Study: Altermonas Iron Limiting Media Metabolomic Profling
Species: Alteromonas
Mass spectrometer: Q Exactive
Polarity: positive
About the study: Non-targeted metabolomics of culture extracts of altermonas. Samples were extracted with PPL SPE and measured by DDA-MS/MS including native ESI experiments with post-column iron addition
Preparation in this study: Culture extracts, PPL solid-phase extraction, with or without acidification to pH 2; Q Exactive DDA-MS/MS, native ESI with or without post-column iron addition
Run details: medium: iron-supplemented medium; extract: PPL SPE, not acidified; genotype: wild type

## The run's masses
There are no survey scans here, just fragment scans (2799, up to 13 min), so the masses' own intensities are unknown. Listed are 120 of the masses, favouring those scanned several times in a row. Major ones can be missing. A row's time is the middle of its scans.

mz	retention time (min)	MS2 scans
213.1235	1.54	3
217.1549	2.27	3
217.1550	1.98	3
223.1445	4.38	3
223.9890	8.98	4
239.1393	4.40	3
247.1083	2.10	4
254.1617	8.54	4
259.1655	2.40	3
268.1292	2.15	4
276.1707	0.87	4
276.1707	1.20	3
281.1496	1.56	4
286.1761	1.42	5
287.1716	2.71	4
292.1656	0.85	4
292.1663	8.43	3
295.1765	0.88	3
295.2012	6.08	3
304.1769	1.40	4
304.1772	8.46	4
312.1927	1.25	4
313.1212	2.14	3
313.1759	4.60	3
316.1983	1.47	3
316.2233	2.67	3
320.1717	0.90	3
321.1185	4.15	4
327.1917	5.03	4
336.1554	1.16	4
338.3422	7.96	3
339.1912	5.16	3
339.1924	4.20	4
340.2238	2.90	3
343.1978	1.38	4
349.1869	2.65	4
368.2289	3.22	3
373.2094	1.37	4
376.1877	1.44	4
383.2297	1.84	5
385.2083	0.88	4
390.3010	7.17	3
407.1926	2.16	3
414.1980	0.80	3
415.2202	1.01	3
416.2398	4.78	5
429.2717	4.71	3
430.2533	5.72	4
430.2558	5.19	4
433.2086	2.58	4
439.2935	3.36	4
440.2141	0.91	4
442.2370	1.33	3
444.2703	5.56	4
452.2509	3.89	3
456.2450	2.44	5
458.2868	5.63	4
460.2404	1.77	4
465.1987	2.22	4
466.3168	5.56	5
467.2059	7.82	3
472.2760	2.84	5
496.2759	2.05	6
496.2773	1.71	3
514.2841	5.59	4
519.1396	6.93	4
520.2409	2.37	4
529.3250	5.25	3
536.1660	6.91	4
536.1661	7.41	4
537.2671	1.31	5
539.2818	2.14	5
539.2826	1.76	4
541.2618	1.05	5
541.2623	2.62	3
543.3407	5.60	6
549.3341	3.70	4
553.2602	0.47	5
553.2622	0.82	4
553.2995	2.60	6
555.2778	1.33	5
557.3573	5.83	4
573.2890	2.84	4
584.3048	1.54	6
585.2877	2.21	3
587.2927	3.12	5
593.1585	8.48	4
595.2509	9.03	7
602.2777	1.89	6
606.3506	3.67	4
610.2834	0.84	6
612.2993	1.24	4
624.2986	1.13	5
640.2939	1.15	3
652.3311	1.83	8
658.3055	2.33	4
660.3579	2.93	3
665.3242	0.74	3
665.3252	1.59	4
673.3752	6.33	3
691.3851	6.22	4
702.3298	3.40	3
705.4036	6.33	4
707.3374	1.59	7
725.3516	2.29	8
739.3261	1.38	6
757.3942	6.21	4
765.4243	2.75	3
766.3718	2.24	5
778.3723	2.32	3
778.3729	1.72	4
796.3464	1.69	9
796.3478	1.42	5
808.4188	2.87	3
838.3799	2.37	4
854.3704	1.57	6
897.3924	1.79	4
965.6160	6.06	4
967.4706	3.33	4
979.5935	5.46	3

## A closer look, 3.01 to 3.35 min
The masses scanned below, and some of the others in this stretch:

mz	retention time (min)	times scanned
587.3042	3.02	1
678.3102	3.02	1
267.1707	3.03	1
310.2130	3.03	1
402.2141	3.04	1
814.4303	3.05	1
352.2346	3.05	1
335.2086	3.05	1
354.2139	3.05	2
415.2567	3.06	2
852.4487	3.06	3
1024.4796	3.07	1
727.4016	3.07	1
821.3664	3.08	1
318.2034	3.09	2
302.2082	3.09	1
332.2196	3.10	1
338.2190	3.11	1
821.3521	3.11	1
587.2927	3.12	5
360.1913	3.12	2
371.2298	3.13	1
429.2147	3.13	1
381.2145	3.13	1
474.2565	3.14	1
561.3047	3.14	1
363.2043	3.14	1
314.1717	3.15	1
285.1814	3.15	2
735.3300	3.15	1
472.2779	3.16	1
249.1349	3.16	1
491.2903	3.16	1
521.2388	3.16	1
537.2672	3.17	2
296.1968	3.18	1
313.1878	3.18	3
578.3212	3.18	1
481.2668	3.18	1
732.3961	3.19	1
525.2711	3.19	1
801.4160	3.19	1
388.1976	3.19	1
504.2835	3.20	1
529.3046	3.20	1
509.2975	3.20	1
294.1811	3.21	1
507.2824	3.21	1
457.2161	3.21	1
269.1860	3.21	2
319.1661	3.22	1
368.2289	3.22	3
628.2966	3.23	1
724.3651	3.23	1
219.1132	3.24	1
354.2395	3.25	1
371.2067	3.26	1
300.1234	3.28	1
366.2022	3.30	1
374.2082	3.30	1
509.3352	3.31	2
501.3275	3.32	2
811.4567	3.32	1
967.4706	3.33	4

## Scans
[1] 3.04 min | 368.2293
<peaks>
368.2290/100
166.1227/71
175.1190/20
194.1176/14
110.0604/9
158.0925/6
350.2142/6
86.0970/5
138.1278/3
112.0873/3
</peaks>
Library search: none. No confident formula. Fragments with one fitting formula: 110.0604 C6H8NO+, 86.0970 C5H12N+.

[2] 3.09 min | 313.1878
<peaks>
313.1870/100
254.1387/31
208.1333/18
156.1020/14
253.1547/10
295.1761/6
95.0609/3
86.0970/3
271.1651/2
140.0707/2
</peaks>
Likely formula C14H24N4O4 ([M+H]+, ion C14H25N4O4+). Confidence 0.86.
Peak formulas, by exact mass: 313.1870 = C14H25N4O4+ precursor | 295.1761 = C14H23N4O3+ (H2O lost) | 271.1651 = C13H23N2O4+ (CH2N2 lost) | 254.1387 = C13H20NO4+ (CH5N3 lost) | 253.1547 = C13H21N2O3+ (CH4N2O lost) | 208.1333 = C12H18NO2+ | 156.1020 = C8H14NO2+ | 140.0707 = C7H10NO2+ | 95.0609 = C5H7N2+ | 86.0970 = C5H12N+

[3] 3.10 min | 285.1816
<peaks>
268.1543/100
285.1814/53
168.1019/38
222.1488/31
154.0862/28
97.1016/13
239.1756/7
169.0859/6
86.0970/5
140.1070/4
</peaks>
Likely formula C14H24N2O4 ([M+H]+, ion C14H25N2O4+). Confidence 0.76. Class: Carboxylic acids and derivatives.
Peak formulas, by exact mass: 285.1814 = C14H25N2O4+ precursor | 268.1543 = C14H22NO4+ (NH3 lost) | 239.1756 = C13H23N2O2+ (CH2O2 lost) | 222.1488 = C13H20NO2+ (CH5NO2 lost) | 169.0859 = C9H13O3+ | 168.1019 = C9H14NO2+ | 154.0862 = C8H12NO2+ | 140.1070 = C8H14NO+ | 97.1016 = C7H13+ | 86.0970 = C5H12N+

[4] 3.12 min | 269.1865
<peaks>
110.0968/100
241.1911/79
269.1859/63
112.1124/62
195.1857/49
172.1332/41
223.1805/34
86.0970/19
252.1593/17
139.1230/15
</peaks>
The ion is C14H25N2O3+. Confidence 0.98. Class: Carboxylic acids and derivatives.
Peak formulas, by exact mass: 269.1859 = C14H25N2O3+ precursor | 252.1593 = C14H22NO3+ (NH3 lost) | 241.1911 = C13H25N2O2+ (CO lost) | 223.1805 = C13H23N2O+ (CH2O2 lost) | 195.1857 = C12H23N2+ (C2H2O3 lost) | 172.1332 = C9H18NO2+ (C5H7NO lost) | 139.1230 = C8H15N2+ | 112.1124 = C7H14N+ | 110.0968 = C7H12N+ | 86.0970 = C5H12N+

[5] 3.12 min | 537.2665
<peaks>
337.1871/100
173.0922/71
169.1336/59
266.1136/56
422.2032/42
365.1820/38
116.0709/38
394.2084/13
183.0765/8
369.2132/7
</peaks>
Likely formula C24H36N6O8 ([M+H]+, ion C24H37N6O8+). Confidence 0.97. Class: Polypeptides.
Peak formulas, by exact mass: 422.2032 = C19H28N5O6+ | 394.2084 = C18H28N5O5+ | 369.2132 = C17H29N4O5+ | 365.1820 = C17H25N4O5+ | 266.1136 = C12H16N3O4+ | 183.0765 = C8H11N2O3+ | 173.0922 = C7H13N2O3+ | 169.1336 = C9H17N2O+ | 116.0709 = C5H10NO2+
Structure candidates for C24H36N6O8 [M+H]+, most likely first: CC(C)C(NC(=O)C1CCCN1C(=O)CNC(=O)C1CCC(=O)N1)C(=O)NCC(=O)N1CCCC1C(=O)O (in silico): 0.15 | none of these: 0.85

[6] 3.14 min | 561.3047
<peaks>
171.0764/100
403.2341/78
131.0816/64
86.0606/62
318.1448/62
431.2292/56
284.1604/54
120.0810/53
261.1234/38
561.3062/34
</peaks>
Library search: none. Tentative formulas, best first: C27H41N6O7+ 0.21. Fragments with one fitting formula: 171.0764 C7H11N2O3+, 131.0816 C5H11N2O2+, 120.0810 C8H10N+, 86.0606 C4H8NO+. Possible markers: 120.0810 (phenylalanine immonium).

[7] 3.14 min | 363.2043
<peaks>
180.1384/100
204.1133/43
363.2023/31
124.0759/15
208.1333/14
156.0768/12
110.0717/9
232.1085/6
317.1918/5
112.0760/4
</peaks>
Ion formula probably C18H27N4O4+. Another ion of the same compound would help confirm this. Confidence 0.69.
Peak formulas, by exact mass: 363.2023 = C18H27N4O4+ precursor | 232.1085 = C12H14N3O2+ | 208.1333 = C12H18NO2+ | 204.1133 = C11H14N3O+ | 180.1384 = C11H18NO+ | 156.0768 = C6H10N3O2+ | 124.0759 = C7H10NO+ | 112.0760 = C6H10NO+ | 110.0717 = C5H8N3+

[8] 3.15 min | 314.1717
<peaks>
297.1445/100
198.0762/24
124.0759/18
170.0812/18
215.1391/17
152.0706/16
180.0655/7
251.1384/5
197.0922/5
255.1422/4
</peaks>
Likely formula C14H23N3O5 ([M+H]+, ion C14H24N3O5+). Confidence 0.86.
Peak formulas, by exact mass: 297.1445 = C14H21N2O5+ (NH3 lost) | 251.1384 = C13H19N2O3+ (CH5NO2 lost) | 215.1391 = C10H19N2O3+ (C4H5NO2 lost) | 198.0762 = C9H12NO4+ | 197.0922 = C9H13N2O3+ | 180.0655 = C9H10NO3+ | 170.0812 = C8H12NO3+ | 152.0706 = C8H10NO2+ | 124.0759 = C7H10NO+
Structure candidates for C14H23N3O5 [M+H]+, most likely first: CC(C)C(NC(=O)C1CCCN1C(=O)CCC(N)=O)C(=O)O (in silico): 0.16 | none of these: 0.84

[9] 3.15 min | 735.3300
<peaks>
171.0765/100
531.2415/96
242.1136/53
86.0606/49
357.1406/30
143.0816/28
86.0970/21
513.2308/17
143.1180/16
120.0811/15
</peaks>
Likely formula C32H46N8O12 ([M+H]+, ion C32H47N8O12+). Confidence 0.79.
Peak formulas, by exact mass: 242.1136 = C10H16N3O4+ | 171.0765 = C7H11N2O3+ | 143.1180 = C7H15N2O+ | 143.0816 = C6H11N2O2+ | 120.0811 = C8H10N+ | 86.0970 = C5H12N+ | 86.0606 = C4H8NO+
Structure candidates for C32H46N8O12 [M+H]+, most likely first: CC(NC(=O)CNC(=O)C1CC(O)CN1C(=O)C(Cc1ccccc1)NC(=O)CN)C(=O)NC(CC(=O)O)C(=O)NCC(=O)NC(C(=O)O)C(C)C (in silico): 0.14 | none of these: 0.86

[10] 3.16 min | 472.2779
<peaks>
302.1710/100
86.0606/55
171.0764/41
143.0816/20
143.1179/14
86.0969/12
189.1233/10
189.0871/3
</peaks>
Likely formula C21H37N5O7 ([M+H]+, ion C21H38N5O7+). Confidence 0.97.
Peak formulas, by exact mass: 302.1710 = C13H24N3O5+ | 189.1233 = C8H17N2O3+ | 171.0764 = C7H11N2O3+ | 143.1179 = C7H15N2O+ | 143.0816 = C6H11N2O2+ | 86.0969 = C5H12N+ | 86.0606 = C4H8NO+

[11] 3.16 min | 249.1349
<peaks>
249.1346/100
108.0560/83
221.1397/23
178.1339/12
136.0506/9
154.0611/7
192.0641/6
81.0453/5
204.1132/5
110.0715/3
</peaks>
Likely formula C12H16N4O2 ([M+H]+, ion C12H17N4O2+). Confidence 0.99. Class: Carboxylic acids and derivatives.
Peak formulas, by exact mass: 249.1346 = C12H17N4O2+ precursor | 204.1132 = C11H14N3O+ (CH3NO lost) | 178.1339 = C10H16N3+ (C2HNO2 lost) | 154.0611 = C6H8N3O2+ (C6H9N lost) | 136.0506 = C6H6N3O+ | 110.0715 = C5H8N3+ | 108.0560 = C5H6N3+ | 81.0453 = C4H5N2+
Structure candidates for C12H16N4O2 [M+H]+, most likely first: JBIR-74, CCC(C)C1NC(=O)C(=Cc2cnc[nH]2)NC1=O: 0.34 | CC(C)CC1NC(=O)C(=Cc2c[nH]cn2)NC1=O (in silico): 0.07 | none of these: 0.59

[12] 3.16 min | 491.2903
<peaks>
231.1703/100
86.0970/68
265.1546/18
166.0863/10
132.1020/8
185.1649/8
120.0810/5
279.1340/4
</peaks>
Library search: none. Tentative formulas, best first: C30H39N2O4+ 0.33. Fragments with one fitting formula: 120.0810 C8H10N+, 86.0970 C5H12N+. Possible markers: 86.0970 (leucine or isoleucine immonium).

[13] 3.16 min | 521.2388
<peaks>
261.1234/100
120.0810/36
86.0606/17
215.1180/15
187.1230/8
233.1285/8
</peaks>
The ion is C28H33N4O6+. Confidence 1.00. Class: Carboxylic acids and derivatives.
Peak formulas, by exact mass: 261.1234 = C14H17N2O3+ | 233.1285 = C13H17N2O2+ | 215.1180 = C13H15N2O+ | 187.1230 = C12H15N2+ | 120.0810 = C8H10N+ | 86.0606 = C4H8NO+

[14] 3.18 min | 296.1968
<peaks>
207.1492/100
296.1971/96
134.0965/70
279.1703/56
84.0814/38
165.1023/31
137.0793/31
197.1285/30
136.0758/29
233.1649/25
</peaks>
Likely formula C15H25N3O3 ([M+H]+, ion C15H26N3O3+). Confidence 0.84.
Peak formulas, by exact mass: 296.1971 = C15H26N3O3+ precursor | 279.1703 = C15H23N2O3+ (NH3 lost) | 233.1649 = C14H21N2O+ (CH5NO2 lost) | 207.1492 = C12H19N2O+ (C3H7NO2 lost) | 197.1285 = C10H17N2O2+ (C5H9NO lost) | 165.1023 = C9H13N2O+ | 136.0758 = C8H10NO+ | 134.0965 = C9H12N+ | 84.0814 = C5H10N+

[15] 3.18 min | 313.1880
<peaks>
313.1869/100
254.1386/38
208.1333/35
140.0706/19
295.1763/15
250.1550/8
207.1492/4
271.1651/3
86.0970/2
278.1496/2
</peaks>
Likely formula C14H24N4O4 ([M+H]+, ion C14H25N4O4+). Confidence 0.87. Class: Carboxylic acids and derivatives.
Peak formulas, by exact mass: 313.1869 = C14H25N4O4+ precursor | 295.1763 = C14H23N4O3+ (H2O lost) | 278.1496 = C14H20N3O3+ (H2O + NH3 lost) | 271.1651 = C13H23N2O4+ (CH2N2 lost) | 254.1386 = C13H20NO4+ (CH5N3 lost) | 250.1550 = C13H20N3O2+ (CH5NO2 lost) | 208.1333 = C12H18NO2+ | 207.1492 = C12H19N2O+ | 140.0706 = C7H10NO2+ | 86.0970 = C5H12N+

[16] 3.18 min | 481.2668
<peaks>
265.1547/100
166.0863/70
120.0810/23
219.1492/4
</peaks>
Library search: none. Tentative formulas, best first: C23H37N4O7+ 0.16. Fragments with one fitting formula: 120.0810 C8H10N+. Possible markers: 120.0810 (phenylalanine immonium).

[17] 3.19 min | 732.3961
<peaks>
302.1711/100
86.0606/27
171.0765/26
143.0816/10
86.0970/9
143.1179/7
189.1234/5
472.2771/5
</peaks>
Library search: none. No confident formula. Fragments with one fitting formula: 171.0765 C7H11N2O3+, 143.0816 C6H11N2O2+, 86.0970 C5H12N+, 86.0606 C4H8NO+.

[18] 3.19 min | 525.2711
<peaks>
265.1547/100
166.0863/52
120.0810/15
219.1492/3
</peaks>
Ion formula probably C28H37N4O6+. Confidence 0.74.
Peak formulas, by exact mass: 265.1547 = C14H21N2O3+ | 166.0863 = C9H12NO2+ | 120.0810 = C8H10N+

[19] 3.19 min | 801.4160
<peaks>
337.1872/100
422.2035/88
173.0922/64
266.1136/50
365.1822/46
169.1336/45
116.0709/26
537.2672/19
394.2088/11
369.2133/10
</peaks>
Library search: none. No confident formula. Fragments with one fitting formula: 173.0922 C7H13N2O3+, 116.0709 C5H10NO2+.

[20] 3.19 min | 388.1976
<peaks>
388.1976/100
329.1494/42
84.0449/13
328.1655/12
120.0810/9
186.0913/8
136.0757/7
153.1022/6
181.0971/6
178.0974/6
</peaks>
Likely formula C19H25N5O4 ([M+H]+, ion C19H26N5O4+). Confidence 0.74.
Peak formulas, by exact mass: 388.1976 = C19H26N5O4+ precursor | 329.1494 = C18H21N2O4+ (CH5N3 lost) | 328.1655 = C18H22N3O3+ (CH4N2O lost) | 186.0913 = C12H12NO+ | 181.0971 = C9H13N2O2+ | 178.0974 = C9H12N3O+ | 153.1022 = C8H13N2O+ | 136.0757 = C8H10NO+ | 120.0810 = C8H10N+ | 84.0449 = C4H6NO+

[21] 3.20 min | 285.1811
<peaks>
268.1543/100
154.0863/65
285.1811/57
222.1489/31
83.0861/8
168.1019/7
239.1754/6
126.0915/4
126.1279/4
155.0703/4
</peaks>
The ion is C14H25N2O4+. Confidence 0.95. Class: Carboxylic acids and derivatives.
Peak formulas, by exact mass: 285.1811 = C14H25N2O4+ precursor | 268.1543 = C14H22NO4+ (NH3 lost) | 239.1754 = C13H23N2O2+ (CH2O2 lost) | 222.1489 = C13H20NO2+ (CH5NO2 lost) | 168.1019 = C9H14NO2+ | 154.0863 = C8H12NO2+ | 126.0915 = C7H12NO+ | 83.0861 = C6H11+

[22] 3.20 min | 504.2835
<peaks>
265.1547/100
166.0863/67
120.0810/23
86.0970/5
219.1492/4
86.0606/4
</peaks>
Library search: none. No confident formula. Fragments with one fitting formula: 120.0810 C8H10N+, 86.0970 C5H12N+. Possible markers: 120.0810 (phenylalanine immonium).

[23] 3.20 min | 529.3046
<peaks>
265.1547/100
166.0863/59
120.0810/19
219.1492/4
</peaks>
The ion is C28H41N4O6+. Confidence 0.99. Class: Carboxylic acids and derivatives.
Peak formulas, by exact mass: 265.1547 = C14H21N2O3+ | 166.0863 = C9H12NO2+ | 120.0810 = C8H10N+

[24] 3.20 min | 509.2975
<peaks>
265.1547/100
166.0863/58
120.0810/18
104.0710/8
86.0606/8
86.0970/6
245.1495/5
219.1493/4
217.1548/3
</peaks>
Ion formula probably C25H41N4O7+. Another ion of the same compound would help confirm this. Confidence 0.70.
Peak formulas, by exact mass: 265.1547 = C14H21N2O3+ | 245.1495 = C11H21N2O4+ | 166.0863 = C9H12NO2+ | 120.0810 = C8H10N+ | 104.0710 = C4H10NO2+ | 86.0970 = C5H12N+ | 86.0606 = C4H8NO+

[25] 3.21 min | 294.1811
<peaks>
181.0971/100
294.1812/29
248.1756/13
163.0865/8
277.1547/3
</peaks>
The ion is C15H24N3O3+. Confidence 0.98. Class: Carboxylic acids and derivatives.
Peak formulas, by exact mass: 294.1812 = C15H24N3O3+ precursor | 248.1756 = C14H22N3O+ (CH2O2 lost) | 181.0971 = C9H13N2O2+ | 163.0865 = C9H11N2O+

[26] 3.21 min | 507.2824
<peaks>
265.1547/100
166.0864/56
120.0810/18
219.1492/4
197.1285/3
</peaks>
Ion formula probably C25H39N4O7+. This scan alone may not settle the call. Confidence 0.67.
Peak formulas, by exact mass: 265.1547 = C14H21N2O3+ | 166.0864 = C9H12NO2+ | 120.0810 = C8H10N+

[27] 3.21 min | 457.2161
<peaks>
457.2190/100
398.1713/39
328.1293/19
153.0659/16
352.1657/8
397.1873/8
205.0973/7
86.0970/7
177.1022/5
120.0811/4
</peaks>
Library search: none. No confident formula. Fragments with one fitting formula: 120.0811 C8H10N+, 86.0970 C5H12N+. Possible markers: 86.0970 (leucine or isoleucine immonium).

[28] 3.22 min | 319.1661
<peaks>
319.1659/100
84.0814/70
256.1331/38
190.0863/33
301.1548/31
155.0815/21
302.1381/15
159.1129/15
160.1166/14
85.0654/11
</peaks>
Likely formula C17H22N2O4 ([M+H]+, ion C17H23N2O4+). Confidence 0.72.
Peak formulas, by exact mass: 319.1659 = C17H23N2O4+ precursor | 302.1381 = C17H20NO4+ (NH3 lost) | 301.1548 = C17H21N2O3+ (H2O lost) | 256.1331 = C16H18NO2+ (CH5NO2 lost) | 190.0863 = C11H12NO2+ | 159.1129 = C7H15N2O2+ | 155.0815 = C7H11N2O2+ | 85.0654 = C5H9O+ | 84.0814 = C5H10N+

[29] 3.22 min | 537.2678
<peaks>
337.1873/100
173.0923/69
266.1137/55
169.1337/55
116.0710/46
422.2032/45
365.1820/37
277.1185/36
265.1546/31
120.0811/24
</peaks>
Likely formula C24H36N6O8 ([M+H]+, ion C24H37N6O8+). Confidence 0.93.
Peak formulas, by exact mass: 422.2032 = C19H28N5O6+ | 365.1820 = C17H25N4O5+ | 266.1137 = C12H16N3O4+ | 265.1546 = C14H21N2O3+ | 173.0923 = C7H13N2O3+ | 169.1337 = C9H17N2O+ | 120.0811 = C8H10N+ | 116.0710 = C5H10NO2+
Structure candidates for C24H36N6O8 [M+H]+, most likely first: CC(C)C(NC(=O)C1CCCN1C(=O)CNC(=O)C1CCC(=O)N1)C(=O)NCC(=O)N1CCCC1C(=O)O (in silico): 0.15 | none of these: 0.85

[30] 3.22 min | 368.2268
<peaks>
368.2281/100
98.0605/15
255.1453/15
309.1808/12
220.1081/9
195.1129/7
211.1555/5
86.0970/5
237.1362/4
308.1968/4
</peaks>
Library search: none. No confident formula. Fragments with one fitting formula: 98.0605 C5H8NO+, 86.0970 C5H12N+. Possible markers: 86.0970 (leucine or isoleucine immonium).

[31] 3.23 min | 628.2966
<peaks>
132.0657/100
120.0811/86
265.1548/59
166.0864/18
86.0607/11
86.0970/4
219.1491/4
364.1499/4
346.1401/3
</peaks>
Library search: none. No confident formula. Fragments with one fitting formula: 132.0657 C5H10NO3+, 120.0811 C8H10N+, 86.0607 C4H8NO+. Possible markers: 120.0811 (phenylalanine immonium).

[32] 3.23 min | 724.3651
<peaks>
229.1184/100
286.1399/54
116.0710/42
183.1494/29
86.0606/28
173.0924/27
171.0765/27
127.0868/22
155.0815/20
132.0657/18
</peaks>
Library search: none. No confident formula. Fragments with one fitting formula: 171.0765 C7H11N2O3+, 132.0657 C5H10NO3+, 127.0868 C6H11N2O+, 116.0710 C5H10NO2+, 86.0606 C4H8NO+.

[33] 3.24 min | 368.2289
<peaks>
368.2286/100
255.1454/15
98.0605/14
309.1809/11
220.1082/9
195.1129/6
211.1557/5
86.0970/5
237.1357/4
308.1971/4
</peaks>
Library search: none. No confident formula. Fragments with one fitting formula: 98.0605 C5H8NO+, 86.0970 C5H12N+. Possible markers: 86.0970 (leucine or isoleucine immonium).

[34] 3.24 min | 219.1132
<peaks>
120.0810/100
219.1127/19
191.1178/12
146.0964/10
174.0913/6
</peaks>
The ion is C12H15N2O2+. Confidence 1.00. Class: Carboxylic acids and derivatives.
Peak formulas, by exact mass: 219.1127 = C12H15N2O2+ precursor | 191.1178 = C11H15N2O+ (CO lost) | 174.0913 = C11H12NO+ (CH3NO lost) | 146.0964 = C10H12N+ (C2H3NO2 lost) | 120.0810 = C8H10N+ (C4H5NO2 lost)
Structure candidates for C12H14N2O2 [M+H]+, most likely first: Cyclo(L-Phe-Ala), CC1NC(=O)C(Cc2ccccc2)NC1=O: 0.28 | none of these: 0.72

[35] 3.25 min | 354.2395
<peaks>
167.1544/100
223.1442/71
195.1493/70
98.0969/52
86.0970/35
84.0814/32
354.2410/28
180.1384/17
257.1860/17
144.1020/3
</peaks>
Ion formula probably C18H32N3O4+. This scan alone may not settle the call. Confidence 0.66.
Peak formulas, by exact mass: 354.2410 = C18H32N3O4+ precursor | 257.1860 = C13H25N2O3+ (C5H7NO lost) | 223.1442 = C12H19N2O2+ | 195.1493 = C11H19N2O+ | 180.1384 = C11H18NO+ | 167.1544 = C10H19N2+ | 98.0969 = C6H12N+ | 86.0970 = C5H12N+ | 84.0814 = C5H10N+

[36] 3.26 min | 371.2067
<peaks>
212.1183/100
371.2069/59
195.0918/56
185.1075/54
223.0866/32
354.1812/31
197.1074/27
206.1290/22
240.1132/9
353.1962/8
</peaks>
Likely formula C20H26N4O3 ([M+H]+, ion C20H27N4O3+). Confidence 0.93. Class: Carboxylic acids and derivatives.
Peak formulas, by exact mass: 371.2069 = C20H27N4O3+ precursor | 354.1812 = C20H24N3O3+ (NH3 lost) | 353.1962 = C20H25N4O2+ (H2O lost) | 240.1132 = C14H14N3O+ | 223.0866 = C14H11N2O+ | 212.1183 = C13H14N3+ | 206.1290 = C11H16N3O+ | 197.1074 = C13H13N2+ | 195.0918 = C13H11N2+ | 185.1075 = C12H13N2+

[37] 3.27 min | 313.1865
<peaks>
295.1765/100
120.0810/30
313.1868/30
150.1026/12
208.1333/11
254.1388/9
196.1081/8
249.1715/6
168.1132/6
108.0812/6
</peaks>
Likely formula C14H24N4O4 ([M+H]+, ion C14H25N4O4+). Confidence 0.79.
Peak formulas, by exact mass: 313.1868 = C14H25N4O4+ precursor | 295.1765 = C14H23N4O3+ (H2O lost) | 254.1388 = C13H20NO4+ (CH5N3 lost) | 249.1715 = C13H21N4O+ (CH2O2 + H2O lost) | 208.1333 = C12H18NO2+ | 196.1081 = C9H14N3O2+ | 168.1132 = C8H14N3O+ | 150.1026 = C8H12N3+ | 120.0810 = C8H10N+ | 108.0812 = C7H10N+

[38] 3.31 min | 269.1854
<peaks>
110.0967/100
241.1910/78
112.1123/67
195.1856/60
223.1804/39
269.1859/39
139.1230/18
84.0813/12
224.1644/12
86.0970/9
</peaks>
The ion is C14H25N2O3+. Confidence 0.98. Class: Carboxylic acids and derivatives.
Peak formulas, by exact mass: 269.1859 = C14H25N2O3+ precursor | 241.1910 = C13H25N2O2+ (CO lost) | 224.1644 = C13H22NO2+ (CH3NO lost) | 223.1804 = C13H23N2O+ (CH2O2 lost) | 195.1856 = C12H23N2+ (C2H2O3 lost) | 139.1230 = C8H15N2+ | 112.1123 = C7H14N+ | 110.0967 = C7H12N+ | 86.0970 = C5H12N+ | 84.0813 = C5H10N+

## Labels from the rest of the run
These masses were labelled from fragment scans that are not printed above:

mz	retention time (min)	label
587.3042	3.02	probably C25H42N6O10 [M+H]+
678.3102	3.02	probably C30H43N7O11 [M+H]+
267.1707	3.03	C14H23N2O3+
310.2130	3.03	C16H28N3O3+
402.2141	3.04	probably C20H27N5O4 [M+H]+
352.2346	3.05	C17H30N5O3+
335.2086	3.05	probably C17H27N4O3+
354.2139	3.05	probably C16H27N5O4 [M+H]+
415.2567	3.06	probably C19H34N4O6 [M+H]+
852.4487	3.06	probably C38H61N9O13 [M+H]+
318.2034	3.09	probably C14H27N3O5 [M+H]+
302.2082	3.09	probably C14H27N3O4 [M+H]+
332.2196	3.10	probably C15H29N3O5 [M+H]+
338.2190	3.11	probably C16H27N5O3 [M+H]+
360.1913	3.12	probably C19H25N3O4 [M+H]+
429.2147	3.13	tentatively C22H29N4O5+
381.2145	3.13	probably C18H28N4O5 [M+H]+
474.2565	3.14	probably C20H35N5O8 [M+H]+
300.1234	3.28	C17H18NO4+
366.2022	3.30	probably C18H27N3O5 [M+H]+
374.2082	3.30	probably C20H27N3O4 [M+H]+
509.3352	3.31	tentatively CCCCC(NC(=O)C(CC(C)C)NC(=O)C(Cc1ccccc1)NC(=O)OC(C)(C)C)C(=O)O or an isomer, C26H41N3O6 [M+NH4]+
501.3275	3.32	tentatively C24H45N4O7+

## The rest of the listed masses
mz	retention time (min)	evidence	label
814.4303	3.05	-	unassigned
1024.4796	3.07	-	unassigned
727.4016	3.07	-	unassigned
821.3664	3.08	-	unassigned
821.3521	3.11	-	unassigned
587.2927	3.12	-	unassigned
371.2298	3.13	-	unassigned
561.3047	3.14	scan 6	unassigned
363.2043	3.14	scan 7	tentatively C18H27N4O4+
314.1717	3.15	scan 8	probably C14H23N3O5 [M+H]+
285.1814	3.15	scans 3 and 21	probably C14H24N2O4 [M+H]+
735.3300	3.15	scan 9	probably C32H46N8O12 [M+H]+
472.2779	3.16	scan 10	probably C21H37N5O7 [M+H]+
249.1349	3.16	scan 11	probably C12H16N4O2 [M+H]+
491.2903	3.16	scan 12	unassigned
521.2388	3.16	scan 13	C28H33N4O6+
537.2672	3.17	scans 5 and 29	probably C24H36N6O8 [M+H]+
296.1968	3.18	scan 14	probably C15H25N3O3 [M+H]+
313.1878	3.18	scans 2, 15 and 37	probably C14H24N4O4 [M+H]+
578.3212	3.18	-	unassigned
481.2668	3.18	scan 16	unassigned
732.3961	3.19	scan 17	unassigned
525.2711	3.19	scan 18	tentatively C28H37N4O6+
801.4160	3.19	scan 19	unassigned
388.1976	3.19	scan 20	probably C19H25N5O4 [M+H]+
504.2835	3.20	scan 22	unassigned
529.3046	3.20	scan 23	C28H41N4O6+
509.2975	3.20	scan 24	tentatively C25H41N4O7+
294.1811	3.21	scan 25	C15H24N3O3+
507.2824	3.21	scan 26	tentatively C25H39N4O7+
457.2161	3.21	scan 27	unassigned
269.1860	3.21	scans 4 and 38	C14H25N2O3+
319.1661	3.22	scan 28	probably C17H22N2O4 [M+H]+
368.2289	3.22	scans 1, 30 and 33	unassigned
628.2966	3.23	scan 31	unassigned
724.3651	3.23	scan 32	unassigned
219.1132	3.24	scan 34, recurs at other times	C12H15N2O2+ (perhaps background, or a peak's tail)
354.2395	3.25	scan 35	tentatively C18H32N3O4+
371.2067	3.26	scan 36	probably C20H26N4O3 [M+H]+
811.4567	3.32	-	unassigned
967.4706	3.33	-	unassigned